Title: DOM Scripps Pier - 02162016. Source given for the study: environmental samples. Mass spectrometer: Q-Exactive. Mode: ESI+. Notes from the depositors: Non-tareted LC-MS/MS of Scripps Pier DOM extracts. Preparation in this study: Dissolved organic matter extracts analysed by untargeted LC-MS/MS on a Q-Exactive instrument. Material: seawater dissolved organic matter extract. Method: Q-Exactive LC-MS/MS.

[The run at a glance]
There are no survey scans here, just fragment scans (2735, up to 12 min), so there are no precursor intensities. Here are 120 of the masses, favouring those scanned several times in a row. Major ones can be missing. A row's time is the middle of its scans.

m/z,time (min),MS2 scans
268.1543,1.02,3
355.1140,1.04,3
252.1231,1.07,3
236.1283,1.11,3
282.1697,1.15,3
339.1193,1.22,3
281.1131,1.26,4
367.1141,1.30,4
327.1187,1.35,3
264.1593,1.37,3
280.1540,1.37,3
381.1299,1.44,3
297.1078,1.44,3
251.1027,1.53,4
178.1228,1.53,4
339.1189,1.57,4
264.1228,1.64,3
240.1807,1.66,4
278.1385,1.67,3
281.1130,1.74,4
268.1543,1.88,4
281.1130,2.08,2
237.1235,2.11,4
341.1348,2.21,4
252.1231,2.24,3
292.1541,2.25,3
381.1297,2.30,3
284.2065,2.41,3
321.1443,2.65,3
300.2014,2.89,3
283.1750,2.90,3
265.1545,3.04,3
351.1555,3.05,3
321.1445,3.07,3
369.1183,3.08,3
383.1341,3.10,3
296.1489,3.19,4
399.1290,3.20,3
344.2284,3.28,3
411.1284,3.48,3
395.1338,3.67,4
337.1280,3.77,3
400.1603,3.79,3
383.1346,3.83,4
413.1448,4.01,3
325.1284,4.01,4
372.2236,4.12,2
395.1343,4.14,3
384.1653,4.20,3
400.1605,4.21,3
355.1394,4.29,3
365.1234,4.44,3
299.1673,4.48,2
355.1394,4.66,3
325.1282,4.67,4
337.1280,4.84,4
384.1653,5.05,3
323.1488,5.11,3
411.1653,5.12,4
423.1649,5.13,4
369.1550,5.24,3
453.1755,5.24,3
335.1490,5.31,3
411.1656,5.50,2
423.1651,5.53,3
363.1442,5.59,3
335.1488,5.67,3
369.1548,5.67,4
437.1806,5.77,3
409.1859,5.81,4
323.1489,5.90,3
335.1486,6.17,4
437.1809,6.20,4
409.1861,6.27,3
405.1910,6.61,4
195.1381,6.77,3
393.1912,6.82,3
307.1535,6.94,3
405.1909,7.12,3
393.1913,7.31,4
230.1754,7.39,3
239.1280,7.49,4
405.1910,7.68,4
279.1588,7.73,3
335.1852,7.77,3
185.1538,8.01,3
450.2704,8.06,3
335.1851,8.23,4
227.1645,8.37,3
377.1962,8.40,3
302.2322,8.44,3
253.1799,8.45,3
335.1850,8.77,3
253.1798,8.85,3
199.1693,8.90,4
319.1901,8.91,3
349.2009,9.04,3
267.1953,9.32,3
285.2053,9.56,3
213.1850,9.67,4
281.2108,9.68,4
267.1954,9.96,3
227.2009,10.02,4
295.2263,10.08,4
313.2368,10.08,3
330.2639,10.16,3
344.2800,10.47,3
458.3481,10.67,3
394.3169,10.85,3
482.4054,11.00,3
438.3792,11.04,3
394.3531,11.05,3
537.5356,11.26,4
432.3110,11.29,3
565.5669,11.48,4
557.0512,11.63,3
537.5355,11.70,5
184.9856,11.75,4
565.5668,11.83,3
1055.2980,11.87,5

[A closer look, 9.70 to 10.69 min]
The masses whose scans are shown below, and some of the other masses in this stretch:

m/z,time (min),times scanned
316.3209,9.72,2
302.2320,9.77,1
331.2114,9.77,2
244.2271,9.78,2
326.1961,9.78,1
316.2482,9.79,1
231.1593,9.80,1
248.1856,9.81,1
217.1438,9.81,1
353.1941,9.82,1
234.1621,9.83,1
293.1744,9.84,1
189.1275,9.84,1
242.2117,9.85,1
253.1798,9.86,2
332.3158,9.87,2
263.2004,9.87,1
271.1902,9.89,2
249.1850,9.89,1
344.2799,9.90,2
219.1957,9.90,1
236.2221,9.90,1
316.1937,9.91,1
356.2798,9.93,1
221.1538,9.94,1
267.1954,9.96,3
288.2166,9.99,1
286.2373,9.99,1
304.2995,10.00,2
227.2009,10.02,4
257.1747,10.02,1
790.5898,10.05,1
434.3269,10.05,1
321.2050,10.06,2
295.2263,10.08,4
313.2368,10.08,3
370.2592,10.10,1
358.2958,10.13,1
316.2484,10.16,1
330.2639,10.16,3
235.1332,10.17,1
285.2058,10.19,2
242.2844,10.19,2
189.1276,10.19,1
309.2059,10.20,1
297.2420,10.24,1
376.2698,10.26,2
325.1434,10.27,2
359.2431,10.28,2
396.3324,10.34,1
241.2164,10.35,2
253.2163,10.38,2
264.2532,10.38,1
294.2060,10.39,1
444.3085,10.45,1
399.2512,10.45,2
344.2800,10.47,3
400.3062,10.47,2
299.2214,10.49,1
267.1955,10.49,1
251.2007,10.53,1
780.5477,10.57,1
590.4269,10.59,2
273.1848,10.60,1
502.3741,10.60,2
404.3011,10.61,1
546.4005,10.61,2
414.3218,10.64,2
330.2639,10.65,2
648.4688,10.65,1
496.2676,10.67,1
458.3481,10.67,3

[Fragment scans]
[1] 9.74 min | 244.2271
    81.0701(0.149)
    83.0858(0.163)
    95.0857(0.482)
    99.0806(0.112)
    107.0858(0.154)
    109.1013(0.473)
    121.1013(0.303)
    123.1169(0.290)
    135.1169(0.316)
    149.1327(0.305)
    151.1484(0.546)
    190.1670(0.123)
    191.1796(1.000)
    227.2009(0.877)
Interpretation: Ion formula C14H30NO2+; adduct and structure open.
Peaks:
227.2009: C14H27O2+ loss of NH3
191.1796: C14H23+ loss of 2 H2O + NH3
151.1484: C11H19+
149.1327: C11H17+
123.1169: C9H15+
121.1013: C9H13+
109.1013: C8H13+
107.0858: C8H11+
99.0806: C6H11O+
95.0857: C7H11+
83.0858: C6H11+
81.0701: C6H9+

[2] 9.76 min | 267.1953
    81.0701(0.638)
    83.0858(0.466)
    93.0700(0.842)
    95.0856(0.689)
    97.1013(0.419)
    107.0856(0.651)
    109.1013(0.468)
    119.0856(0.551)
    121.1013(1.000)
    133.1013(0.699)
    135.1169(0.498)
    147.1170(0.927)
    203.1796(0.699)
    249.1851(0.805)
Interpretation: Ion formula C16H27O3+; adduct and structure open.
Peaks:
249.1851: C16H25O2+ loss of H2O
203.1796: C15H23+ loss of CH2O2 + H2O
147.1170: C11H15+
135.1169: C10H15+
133.1013: C10H13+
121.1013: C9H13+
119.0856: C9H11+
109.1013: C8H13+
107.0856: C8H11+
97.1013: C7H13+
95.0856: C7H11+
93.0700: C7H9+
83.0858: C6H11+
81.0701: C6H9+

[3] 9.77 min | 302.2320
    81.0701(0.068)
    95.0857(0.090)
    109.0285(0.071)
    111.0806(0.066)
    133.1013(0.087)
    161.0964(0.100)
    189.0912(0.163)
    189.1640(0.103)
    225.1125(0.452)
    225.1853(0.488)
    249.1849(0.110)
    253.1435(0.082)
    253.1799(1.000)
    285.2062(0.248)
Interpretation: C16H32NO4+; most likely C16H28O4 as [M+NH4]+. No structure assigned.
Peaks:
285.2062: C16H29O4+ loss of NH3
253.1799: C15H25O3+
249.1849: C16H25O2+ loss of 2 H2O + NH3
225.1853: C14H25O2+ loss of C2H7NO2
189.1640: C14H21+
161.0964: C11H13O+
133.1013: C10H13+
111.0806: C7H11O+
109.0285: C6H5O2+
95.0857: C7H11+
81.0701: C6H9+

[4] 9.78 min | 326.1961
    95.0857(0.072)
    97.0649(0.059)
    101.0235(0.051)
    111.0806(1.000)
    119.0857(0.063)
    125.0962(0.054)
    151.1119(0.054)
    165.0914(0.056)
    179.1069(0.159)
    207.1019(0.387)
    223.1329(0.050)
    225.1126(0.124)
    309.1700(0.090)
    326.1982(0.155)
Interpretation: Tentative composition C17H28NO5+.
Peaks:
326.1982: precursor
309.1700: C17H25O5+ loss of NH3
225.1126: C12H17O4+
223.1329: C13H19O3+
207.1019: C12H15O3+
179.1069: C11H15O2+
165.0914: C10H13O2+
151.1119: C10H15O+
125.0962: C8H13O+
119.0857: C9H11+
111.0806: C7H11O+
101.0235: C4H5O3+
97.0649: C6H9O+
95.0857: C7H11+

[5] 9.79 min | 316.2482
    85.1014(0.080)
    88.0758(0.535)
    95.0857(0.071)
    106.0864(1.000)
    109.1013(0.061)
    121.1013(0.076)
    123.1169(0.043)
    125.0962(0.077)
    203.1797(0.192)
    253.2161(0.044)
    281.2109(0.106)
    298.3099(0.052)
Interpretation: Ion formula C17H34NO4+; adduct and structure open.
Peaks:
281.2109: C17H29O3+ loss of H2O + NH3
253.2161: C16H29O2+ loss of CH5NO2
203.1797: C15H23+
125.0962: C8H13O+
123.1169: C9H15+
121.1013: C9H13+
109.1013: C8H13+
95.0857: C7H11+
85.1014: C6H13+

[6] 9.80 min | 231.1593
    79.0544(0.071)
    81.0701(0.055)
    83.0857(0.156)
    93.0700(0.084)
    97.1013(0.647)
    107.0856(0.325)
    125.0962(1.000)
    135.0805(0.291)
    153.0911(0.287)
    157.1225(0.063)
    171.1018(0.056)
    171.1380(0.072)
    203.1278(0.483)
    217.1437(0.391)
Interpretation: Ion formula C12H23O4+; adduct and structure open. Likely class: Fatty Acyls.
Peaks:
217.1437: C11H21O4+ loss of CH2
203.1278: C10H19O4+ loss of C2H4
171.1380: C10H19O2+ loss of C2H4O2
171.1018: C9H15O3+ loss of C3H8O
157.1225: C9H17O2+ loss of C3H6O2
153.0911: C9H13O2+
135.0805: C9H11O+
125.0962: C8H13O+
107.0856: C8H11+
97.1013: C7H13+
93.0700: C7H9+
83.0857: C6H11+
81.0701: C6H9+
79.0544: C6H7+

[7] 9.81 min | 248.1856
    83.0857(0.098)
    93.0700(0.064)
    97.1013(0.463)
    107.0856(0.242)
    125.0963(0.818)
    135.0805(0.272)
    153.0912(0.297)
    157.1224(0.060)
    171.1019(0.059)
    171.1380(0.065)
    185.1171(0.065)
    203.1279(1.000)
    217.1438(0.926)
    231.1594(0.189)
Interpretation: [M+NH4]+ of C12H22O4; a weak lead is 9-O-ethyl 1-O-methyl nonanedioate, CCOC(=O)CCCCCCCC(=O)OC or something close to it. Likely class: Fatty Acyls.
Peaks:
231.1594: C12H23O4+ loss of NH3
217.1438: C11H21O4+ loss of CH5N
203.1279: C10H19O4+ loss of C2H7N
185.1171: C10H17O3+
171.1380: C10H19O2+ loss of C2H7NO2
171.1019: C9H15O3+
157.1224: C9H17O2+ loss of C3H9NO2
153.0912: C9H13O2+
135.0805: C9H11O+
125.0963: C8H13O+
107.0856: C8H11+
97.1013: C7H13+
93.0700: C7H9+
83.0857: C6H11+
Structure candidates for C12H22O4 [M+NH4]+, most likely first:
9-O-ethyl 1-O-methyl nonanedioate, CCOC(=O)CCCCCCCC(=O)OC: 22%
10-ethoxy-10-oxodecanoic acid, CCOC(=O)CCCCCCCCC(=O)O: 5%
other: 73%

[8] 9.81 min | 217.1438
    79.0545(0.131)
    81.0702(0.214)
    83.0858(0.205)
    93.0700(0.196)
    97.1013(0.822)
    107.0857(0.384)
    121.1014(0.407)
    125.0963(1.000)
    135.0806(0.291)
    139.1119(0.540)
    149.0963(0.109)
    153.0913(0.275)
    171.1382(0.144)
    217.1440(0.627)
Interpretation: Ion formula C11H21O4+; adduct and structure open. May be an in-source fragment.
Peaks:
217.1440: precursor
171.1382: C10H19O2+ loss of CH2O2
153.0913: C9H13O2+
149.0963: C10H13O+
139.1119: C9H15O+ loss of C2H6O3
135.0806: C9H11O+
125.0963: C8H13O+ loss of C3H8O3
121.1014: C9H13+
107.0857: C8H11+
97.1013: C7H13+
93.0700: C7H9+
83.0858: C6H11+
81.0702: C6H9+
79.0545: C6H7+

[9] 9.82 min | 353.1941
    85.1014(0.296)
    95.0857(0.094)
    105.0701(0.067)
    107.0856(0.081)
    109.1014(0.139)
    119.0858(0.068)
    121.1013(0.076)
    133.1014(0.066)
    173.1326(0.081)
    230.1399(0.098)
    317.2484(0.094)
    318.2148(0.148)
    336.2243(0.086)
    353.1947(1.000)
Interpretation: C17H30NaO6+; most likely C17H30O6 as [M+Na]+. No structure assigned. Likely class: Fatty Acyls. This ion alone may not settle the call.
Peaks:
353.1947: precursor
173.1326: C13H17+
133.1014: C10H13+
121.1013: C9H13+
119.0858: C9H11+
109.1014: C8H13+
107.0856: C8H11+
105.0701: C8H9+
95.0857: C7H11+
85.1014: C6H13+

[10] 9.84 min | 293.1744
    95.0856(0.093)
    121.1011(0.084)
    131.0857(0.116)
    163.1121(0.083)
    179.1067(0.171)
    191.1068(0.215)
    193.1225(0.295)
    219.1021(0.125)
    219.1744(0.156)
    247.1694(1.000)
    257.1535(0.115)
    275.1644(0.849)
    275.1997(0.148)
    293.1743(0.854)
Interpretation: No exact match. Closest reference: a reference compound, CC(C(=O)O)=C1CCC2(C)CCC(=O)C(C)C2C1=O ([M+H]+ 265.1434), shifted by +28.0313 (+C2H4). That gives C17H24O4 ([M+H]+). The scaffold is a hypothesis.
Peaks:
293.1743: precursor
275.1644: C17H23O3+ loss of H2O
257.1535: C17H21O2+ loss of 2 H2O
247.1694: C16H23O2+ loss of CH2O2
219.1744: C15H23O+ loss of C2H2O3
191.1068: C12H15O2+
179.1067: C11H15O2+
163.1121: C11H15O+
131.0857: C10H11+
121.1011: C9H13+
95.0856: C7H11+

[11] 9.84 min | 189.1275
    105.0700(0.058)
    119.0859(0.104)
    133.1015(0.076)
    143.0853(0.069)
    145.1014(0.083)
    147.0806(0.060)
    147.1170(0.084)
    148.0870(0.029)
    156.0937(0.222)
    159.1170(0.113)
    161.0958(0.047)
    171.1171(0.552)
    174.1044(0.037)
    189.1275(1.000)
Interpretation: Ion formula C13H17O+; adduct and structure open.
Peaks:
189.1275: precursor
171.1171: C13H15+ loss of H2O
161.0958: C11H13O+ loss of C2H4
159.1170: C12H15+ loss of CH2O
156.0937: C12H12+•
147.1170: C11H15+ loss of C2H2O
147.0806: C10H11O+ loss of C3H6
145.1014: C11H13+ loss of C2H4O
143.0853: C11H11+ loss of C2H6O
133.1015: C10H13+ loss of C3H4O
119.0859: C9H11+ loss of C4H6O
105.0700: C8H9+ loss of C5H8O

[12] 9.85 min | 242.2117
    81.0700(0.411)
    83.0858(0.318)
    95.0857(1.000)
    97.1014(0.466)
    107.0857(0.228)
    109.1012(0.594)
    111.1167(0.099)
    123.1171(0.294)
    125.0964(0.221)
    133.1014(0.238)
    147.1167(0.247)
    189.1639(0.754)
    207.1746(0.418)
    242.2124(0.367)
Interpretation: Ion formula C14H28NO2+; adduct and structure open.
Peaks:
242.2124: precursor
207.1746: C14H23O+ loss of H2O + NH3
189.1639: C14H21+ loss of 2 H2O + NH3
147.1167: C11H15+
133.1014: C10H13+
125.0964: C8H13O+
123.1171: C9H15+
111.1167: C8H15+
109.1012: C8H13+
107.0857: C8H11+
97.1014: C7H13+
95.0857: C7H11+
83.0858: C6H11+
81.0700: C6H9+

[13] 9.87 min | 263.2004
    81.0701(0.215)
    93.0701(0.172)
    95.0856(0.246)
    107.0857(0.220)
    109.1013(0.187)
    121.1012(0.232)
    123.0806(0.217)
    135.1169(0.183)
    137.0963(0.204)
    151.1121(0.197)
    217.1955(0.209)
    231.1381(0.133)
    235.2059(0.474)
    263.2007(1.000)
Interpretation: Ion formula C17H27O2+; adduct and structure open.
Peaks:
263.2007: precursor
235.2059: C16H27O+ loss of CO
217.1955: C16H25+ loss of CH2O2
151.1121: C10H15O+
137.0963: C9H13O+
135.1169: C10H15+
123.0806: C8H11O+
121.1012: C9H13+
109.1013: C8H13+
107.0857: C8H11+
95.0856: C7H11+
93.0701: C7H9+
81.0701: C6H9+

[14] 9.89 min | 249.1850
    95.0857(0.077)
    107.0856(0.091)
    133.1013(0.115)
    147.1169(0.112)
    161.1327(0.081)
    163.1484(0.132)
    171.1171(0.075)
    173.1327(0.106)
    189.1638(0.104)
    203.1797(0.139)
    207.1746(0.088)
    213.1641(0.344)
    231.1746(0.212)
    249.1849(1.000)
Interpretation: Ion formula C16H25O2+; adduct and structure open.
Peaks:
249.1849: precursor
231.1746: C16H23O+ loss of H2O
213.1641: C16H21+ loss of 2 H2O
207.1746: C14H23O+ loss of C2H2O
203.1797: C15H23+ loss of CH2O2
189.1638: C14H21+ loss of C2H4O2
173.1327: C13H17+ loss of C3H8O2
171.1171: C13H15+
163.1484: C12H19+ loss of C4H6O2
161.1327: C12H17+ loss of C4H8O2
147.1169: C11H15+
133.1013: C10H13+
107.0856: C8H11+
95.0857: C7H11+

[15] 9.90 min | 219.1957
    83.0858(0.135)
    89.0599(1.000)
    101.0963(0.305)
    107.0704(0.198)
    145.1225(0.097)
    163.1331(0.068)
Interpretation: Ion formula C12H27O3+; adduct and structure open. Likely class: Organooxygen compounds.
Peaks:
163.1331: C8H19O3+ loss of C4H8
145.1225: C8H17O2+ loss of C4H10O
107.0704: C4H11O3+
101.0963: C6H13O+
83.0858: C6H11+

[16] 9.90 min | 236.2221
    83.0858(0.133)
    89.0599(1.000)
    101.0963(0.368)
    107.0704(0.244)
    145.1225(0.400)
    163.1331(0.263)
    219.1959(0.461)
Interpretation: Likely 1-[2-(2-butoxyethoxy)ethoxy]butane, CCCCOCCOCCOCCCC (C12H26O3, [M+NH4]+). Likely class: Organooxygen compounds.
Peaks:
219.1959: C12H27O3+ loss of NH3
163.1331: C8H19O3+ loss of C4H11N
107.0704: C4H11O3+
101.0963: C6H13O+
83.0858: C6H11+
Structure candidates for C12H26O3 [M+NH4]+, most likely first:
1-[2-(2-butoxyethoxy)ethoxy]butane, CCCCOCCOCCOCCCC: 80%
other: 20%

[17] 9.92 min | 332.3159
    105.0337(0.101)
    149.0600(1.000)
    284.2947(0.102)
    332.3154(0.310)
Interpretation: Tentative composition C19H42NO3+. This scan alone may not settle the call.

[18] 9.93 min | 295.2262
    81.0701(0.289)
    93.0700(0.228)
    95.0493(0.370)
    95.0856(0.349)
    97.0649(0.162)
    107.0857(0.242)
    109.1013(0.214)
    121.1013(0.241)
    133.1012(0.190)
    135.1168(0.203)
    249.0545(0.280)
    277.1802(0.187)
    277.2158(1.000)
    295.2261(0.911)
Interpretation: Ion formula C18H31O3+; adduct and structure open.
Peaks:
295.2261: precursor
277.2158: C18H29O2+ loss of H2O
135.1168: C10H15+
133.1012: C10H13+
121.1013: C9H13+
109.1013: C8H13+
107.0857: C8H11+
97.0649: C6H9O+
95.0856: C7H11+
95.0493: C6H7O+
93.0700: C7H9+
81.0701: C6H9+

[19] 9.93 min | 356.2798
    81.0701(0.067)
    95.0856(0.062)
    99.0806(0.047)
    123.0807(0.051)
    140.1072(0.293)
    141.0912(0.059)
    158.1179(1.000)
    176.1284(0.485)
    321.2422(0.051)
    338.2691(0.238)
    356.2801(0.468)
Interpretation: Ion formula C20H38NO4+; adduct and structure open.
Peaks:
356.2801: precursor
338.2691: C20H36NO3+ loss of H2O
321.2422: C20H33O3+ loss of H2O + NH3
176.1284: C8H18NO3+
158.1179: C8H16NO2+
141.0912: C8H13O2+
140.1072: C8H14NO+
123.0807: C8H11O+
99.0806: C6H11O+
95.0856: C7H11+
81.0701: C6H9+

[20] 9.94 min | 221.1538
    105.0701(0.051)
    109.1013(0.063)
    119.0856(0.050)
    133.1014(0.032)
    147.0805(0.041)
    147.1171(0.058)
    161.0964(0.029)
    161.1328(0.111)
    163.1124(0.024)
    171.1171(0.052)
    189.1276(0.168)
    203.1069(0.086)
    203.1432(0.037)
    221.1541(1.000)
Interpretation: Ion formula C14H21O2+; adduct and structure open.
Peaks:
221.1541: precursor
203.1432: C14H19O+ loss of H2O
189.1276: C13H17O+ loss of CH4O
171.1171: C13H15+
163.1124: C11H15O+ loss of C3H6O
161.1328: C12H17+ loss of C2H4O2
161.0964: C11H13O+ loss of C3H8O
147.1171: C11H15+ loss of C3H6O2
147.0805: C10H11O+ loss of C4H10O
133.1014: C10H13+ loss of C4H8O2
119.0856: C9H11+
109.1013: C8H13+
105.0701: C8H9+

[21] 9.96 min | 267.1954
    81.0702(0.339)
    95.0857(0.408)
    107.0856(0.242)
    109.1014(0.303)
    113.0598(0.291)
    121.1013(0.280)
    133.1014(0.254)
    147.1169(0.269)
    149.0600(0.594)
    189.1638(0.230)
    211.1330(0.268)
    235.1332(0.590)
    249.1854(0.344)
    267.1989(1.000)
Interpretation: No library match. No confident formula. Precursor loses H2O to 249.1854, C4H8 to 211.1330. Small ions: 147.1169 C11H15+, 133.1014 C10H13+, 121.1013 C9H13+, 113.0598 C6H9O2+, 109.1014 C8H13+, 107.0856 C8H11+, 95.0857 C7H11+, 81.0702 C6H9+.

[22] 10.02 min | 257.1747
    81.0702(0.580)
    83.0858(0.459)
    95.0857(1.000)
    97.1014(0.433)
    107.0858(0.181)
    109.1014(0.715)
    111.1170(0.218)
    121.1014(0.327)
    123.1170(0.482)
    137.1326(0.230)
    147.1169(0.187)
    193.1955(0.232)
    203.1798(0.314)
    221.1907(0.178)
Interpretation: C14H25O4+; most likely C14H24O4 as [M+H]+. No structure assigned.
Peaks:
147.1169: C11H15+
137.1326: C10H17+
123.1170: C9H15+
121.1014: C9H13+
111.1170: C8H15+
109.1014: C8H13+
107.0858: C8H11+
97.1014: C7H13+
95.0857: C7H11+
83.0858: C6H11+
81.0702: C6H9+

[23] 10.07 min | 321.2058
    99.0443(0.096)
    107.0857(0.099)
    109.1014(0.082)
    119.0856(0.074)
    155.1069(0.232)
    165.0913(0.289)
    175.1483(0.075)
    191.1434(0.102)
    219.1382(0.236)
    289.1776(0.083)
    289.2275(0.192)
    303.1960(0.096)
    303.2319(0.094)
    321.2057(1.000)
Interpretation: C19H29O4+; most likely C19H28O4 as [M+H]+. No structure assigned.
Peaks:
321.2057: precursor
303.1960: C19H27O3+ loss of H2O
219.1382: C14H19O2+
191.1434: C13H19O+
175.1483: C13H19+
165.0913: C10H13O2+
155.1069: C9H15O2+
119.0856: C9H11+
109.1014: C8H13+
107.0857: C8H11+
99.0443: C5H7O2+

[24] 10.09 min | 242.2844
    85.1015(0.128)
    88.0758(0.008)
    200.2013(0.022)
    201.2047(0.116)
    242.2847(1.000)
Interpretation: Ion formula C16H36N+; adduct and structure open.

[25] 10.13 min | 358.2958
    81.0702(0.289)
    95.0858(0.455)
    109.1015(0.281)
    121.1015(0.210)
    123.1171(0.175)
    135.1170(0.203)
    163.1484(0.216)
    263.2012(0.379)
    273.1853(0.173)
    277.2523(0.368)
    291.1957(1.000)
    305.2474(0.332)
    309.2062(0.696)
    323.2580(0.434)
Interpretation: C20H40NO4+; most likely C20H36O4 as [M+NH4]+. No structure assigned.
Peaks:
323.2580: C20H35O3+ loss of H2O + NH3
305.2474: C20H33O2+ loss of 2 H2O + NH3
277.2523: C19H33O+
263.2012: C17H27O2+
163.1484: C12H19+
135.1170: C10H15+
123.1171: C9H15+
121.1015: C9H13+
109.1015: C8H13+
95.0858: C7H11+
81.0702: C6H9+

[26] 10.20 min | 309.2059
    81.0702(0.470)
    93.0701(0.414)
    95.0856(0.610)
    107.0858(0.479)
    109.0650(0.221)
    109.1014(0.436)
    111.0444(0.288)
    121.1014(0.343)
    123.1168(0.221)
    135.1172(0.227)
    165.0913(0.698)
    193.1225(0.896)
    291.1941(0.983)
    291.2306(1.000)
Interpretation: Ion formula C18H29O4+; adduct and structure open.
Peaks:
193.1225: C12H17O2+
165.0913: C10H13O2+
135.1172: C10H15+
123.1168: C9H15+
121.1014: C9H13+
111.0444: C6H7O2+
109.1014: C8H13+
109.0650: C7H9O+
107.0858: C8H11+
95.0856: C7H11+
93.0701: C7H9+
81.0702: C6H9+

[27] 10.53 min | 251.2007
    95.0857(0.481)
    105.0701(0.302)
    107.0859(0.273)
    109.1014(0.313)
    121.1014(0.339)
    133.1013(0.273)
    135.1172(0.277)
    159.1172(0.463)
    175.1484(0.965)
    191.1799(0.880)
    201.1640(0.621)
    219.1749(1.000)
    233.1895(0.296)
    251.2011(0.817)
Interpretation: Ion formula C16H27O2+; adduct and structure open.
Peaks:
251.2011: precursor
233.1895: C16H25O+ loss of H2O
219.1749: C15H23O+ loss of CH4O
201.1640: C15H21+
191.1799: C14H23+ loss of C2H4O2
175.1484: C13H19+ loss of C3H8O2
135.1172: C10H15+
133.1013: C10H13+
121.1014: C9H13+
109.1014: C8H13+
107.0859: C8H11+
105.0701: C8H9+
95.0857: C7H11+

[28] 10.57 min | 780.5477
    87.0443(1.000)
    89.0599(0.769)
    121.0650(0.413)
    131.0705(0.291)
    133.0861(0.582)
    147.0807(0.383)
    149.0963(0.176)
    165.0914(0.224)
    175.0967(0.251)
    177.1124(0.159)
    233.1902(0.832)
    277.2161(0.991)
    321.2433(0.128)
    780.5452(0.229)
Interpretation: C40H78NO13+; most likely C40H74O13 as [M+NH4]+. No structure assigned.
Peaks:
780.5452: precursor
321.2433: C20H33O3+
277.2161: C18H29O2+
233.1902: C16H25O+
177.1124: C8H17O4+
175.0967: C8H15O4+
165.0914: C10H13O2+
149.0963: C10H13O+
147.0807: C10H11O+
133.0861: C6H13O3+
131.0705: C6H11O3+
121.0650: C8H9O+
89.0599: C4H9O2+
87.0443: C4H7O2+

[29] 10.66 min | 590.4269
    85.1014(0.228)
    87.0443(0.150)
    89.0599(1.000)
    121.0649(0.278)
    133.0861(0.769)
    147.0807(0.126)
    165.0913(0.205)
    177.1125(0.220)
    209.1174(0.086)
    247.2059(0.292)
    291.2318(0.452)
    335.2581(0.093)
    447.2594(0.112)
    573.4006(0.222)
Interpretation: [M+NH4]+ of C31H56O9; a weak lead is CCCCCCCCCc1ccc(OCCOCCOCCOCCOCCOCCOCCOCCO)cc1 or something close to it. Likely class: Phenol ethers.
Peaks:
573.4006: C31H57O9+ loss of NH3
447.2594: C22H39O9+
291.2318: C19H31O2+
247.2059: C17H27O+
209.1174: C12H17O3+
165.0913: C10H13O2+
147.0807: C10H11O+
121.0649: C8H9O+
87.0443: C4H7O2+
85.1014: C6H13+
Structure candidates for C31H56O9 [M+NH4]+, most likely first:
CCCCCCCCCc1ccc(OCCOCCOCCOCCOCCOCCOCCOCCO)cc1: 30%
CCCCCCC(C)(C)c1ccc(OCCOCCOCCOCCOCCOCCOCCOCCO)cc1: 20%
other: 50%

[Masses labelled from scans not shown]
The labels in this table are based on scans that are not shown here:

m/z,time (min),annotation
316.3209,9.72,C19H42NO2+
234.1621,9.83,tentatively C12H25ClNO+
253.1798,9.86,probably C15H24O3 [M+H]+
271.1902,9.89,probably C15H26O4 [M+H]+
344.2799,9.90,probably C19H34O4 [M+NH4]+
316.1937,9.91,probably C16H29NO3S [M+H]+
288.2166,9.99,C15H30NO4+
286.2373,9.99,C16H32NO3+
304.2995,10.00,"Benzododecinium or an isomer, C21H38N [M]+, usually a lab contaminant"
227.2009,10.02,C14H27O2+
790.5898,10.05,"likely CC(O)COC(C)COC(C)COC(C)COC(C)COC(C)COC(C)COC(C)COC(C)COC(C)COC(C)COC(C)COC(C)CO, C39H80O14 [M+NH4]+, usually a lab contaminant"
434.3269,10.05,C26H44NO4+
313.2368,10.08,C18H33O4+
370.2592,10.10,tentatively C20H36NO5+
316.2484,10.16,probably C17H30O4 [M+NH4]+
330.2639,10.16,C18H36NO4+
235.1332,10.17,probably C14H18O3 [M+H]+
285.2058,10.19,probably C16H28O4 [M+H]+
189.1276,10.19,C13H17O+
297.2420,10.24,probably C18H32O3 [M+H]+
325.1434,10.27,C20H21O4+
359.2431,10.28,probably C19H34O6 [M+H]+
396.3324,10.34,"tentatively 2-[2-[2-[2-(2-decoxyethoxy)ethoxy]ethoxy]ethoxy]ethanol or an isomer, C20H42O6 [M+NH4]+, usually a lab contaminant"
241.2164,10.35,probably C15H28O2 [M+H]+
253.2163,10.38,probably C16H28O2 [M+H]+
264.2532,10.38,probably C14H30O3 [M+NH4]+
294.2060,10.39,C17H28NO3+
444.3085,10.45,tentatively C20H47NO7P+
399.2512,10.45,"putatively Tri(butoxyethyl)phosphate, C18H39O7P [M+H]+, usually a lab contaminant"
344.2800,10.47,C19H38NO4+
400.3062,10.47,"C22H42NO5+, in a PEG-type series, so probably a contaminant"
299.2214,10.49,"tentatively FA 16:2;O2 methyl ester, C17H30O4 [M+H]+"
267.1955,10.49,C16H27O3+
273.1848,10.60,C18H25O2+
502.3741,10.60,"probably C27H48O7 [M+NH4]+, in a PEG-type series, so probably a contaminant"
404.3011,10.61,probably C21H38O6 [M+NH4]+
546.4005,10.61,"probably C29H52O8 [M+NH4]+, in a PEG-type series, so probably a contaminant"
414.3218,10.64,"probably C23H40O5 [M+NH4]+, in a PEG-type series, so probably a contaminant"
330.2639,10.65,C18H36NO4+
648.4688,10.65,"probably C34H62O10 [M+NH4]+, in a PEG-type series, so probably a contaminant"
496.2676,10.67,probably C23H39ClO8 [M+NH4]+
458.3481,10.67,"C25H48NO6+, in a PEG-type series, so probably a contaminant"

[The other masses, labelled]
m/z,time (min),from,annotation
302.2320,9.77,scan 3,probably C16H28O4 [M+NH4]+
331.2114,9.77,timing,probably [M+H]+ of the molecule that gives 353.1941 (C17H30O6)
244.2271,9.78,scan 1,C14H30NO2+
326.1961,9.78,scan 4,tentatively C17H28NO5+
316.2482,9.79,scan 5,C17H34NO4+
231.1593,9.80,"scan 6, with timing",probably [M+H]+ of the molecule that gives 248.1856 (tentatively 9-O-ethyl 1-O-methyl nonanedioate or an isomer)
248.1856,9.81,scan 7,"tentatively 9-O-ethyl 1-O-methyl nonanedioate or an isomer, C12H22O4 [M+NH4]+"
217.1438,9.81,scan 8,C11H21O4+
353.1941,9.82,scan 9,probably C17H30O6 [M+Na]+
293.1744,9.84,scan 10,probably C17H24O4 [M+H]+
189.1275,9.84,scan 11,C13H17O+
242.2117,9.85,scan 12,C14H28NO2+
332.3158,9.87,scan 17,tentatively C19H42NO3+
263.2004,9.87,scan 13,C17H27O2+
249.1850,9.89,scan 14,C16H25O2+
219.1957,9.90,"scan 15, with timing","probably [M+H]+ of the molecule that gives 236.2221 (likely 1-[2-(2-butoxyethoxy)ethoxy]butane), usually a lab contaminant"
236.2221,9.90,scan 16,"likely 1-[2-(2-butoxyethoxy)ethoxy]butane, C12H26O3 [M+NH4]+, usually a lab contaminant"
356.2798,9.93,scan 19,C20H38NO4+
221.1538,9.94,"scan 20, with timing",probably [M+H-2H2O]+ of the molecule that gives 257.1747 (C14H24O4)
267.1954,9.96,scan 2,C16H27O3+
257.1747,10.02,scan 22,probably C14H24O4 [M+H]+
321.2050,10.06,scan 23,probably C19H28O4 [M+H]+
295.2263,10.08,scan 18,C18H31O3+
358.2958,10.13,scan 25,probably C20H36O4 [M+NH4]+
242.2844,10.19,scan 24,probably C16H36N+
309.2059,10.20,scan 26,C18H29O4+
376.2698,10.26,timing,probably [M+NH4]+ of the molecule that gives 359.2431 (C19H34O6)
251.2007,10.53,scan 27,C16H27O2+
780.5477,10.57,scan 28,"probably C40H74O13 [M+NH4]+, in a PEG-type series, so probably a contaminant"
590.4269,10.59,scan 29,"tentatively CCCCCCCCCc1ccc(OCCOCCOCCOCCOCCOCCOCCOCCO)cc1 or an isomer, C31H56O9 [M+NH4]+, usually a lab contaminant"

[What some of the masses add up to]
- At 9.81 min, 2 masses probably come from one molecule, tentatively 9-O-ethyl 1-O-methyl nonanedioate or an isomer (C12H22O4): 248.1856 [M+NH4]+ and 231.1593 [M+H]+.
- At 9.82 min, 2 masses probably come from one molecule, C17H30O6: 353.1941 [M+Na]+ and 331.2114 [M+H]+.
- At 9.90 min, 2 masses probably come from one molecule, likely 1-[2-(2-butoxyethoxy)ethoxy]butane (C12H26O3), usually a lab contaminant: 236.2221 [M+NH4]+ and 219.1957 [M+H]+.
- At 10.02 min, 2 masses probably come from one molecule, C14H24O4: 257.1747 [M+H]+ and 221.1538 [M+H-2H2O]+.
- At 10.28 min, 2 masses probably come from one molecule, C19H34O6: 359.2431 [M+H]+ and 376.2698 [M+NH4]+.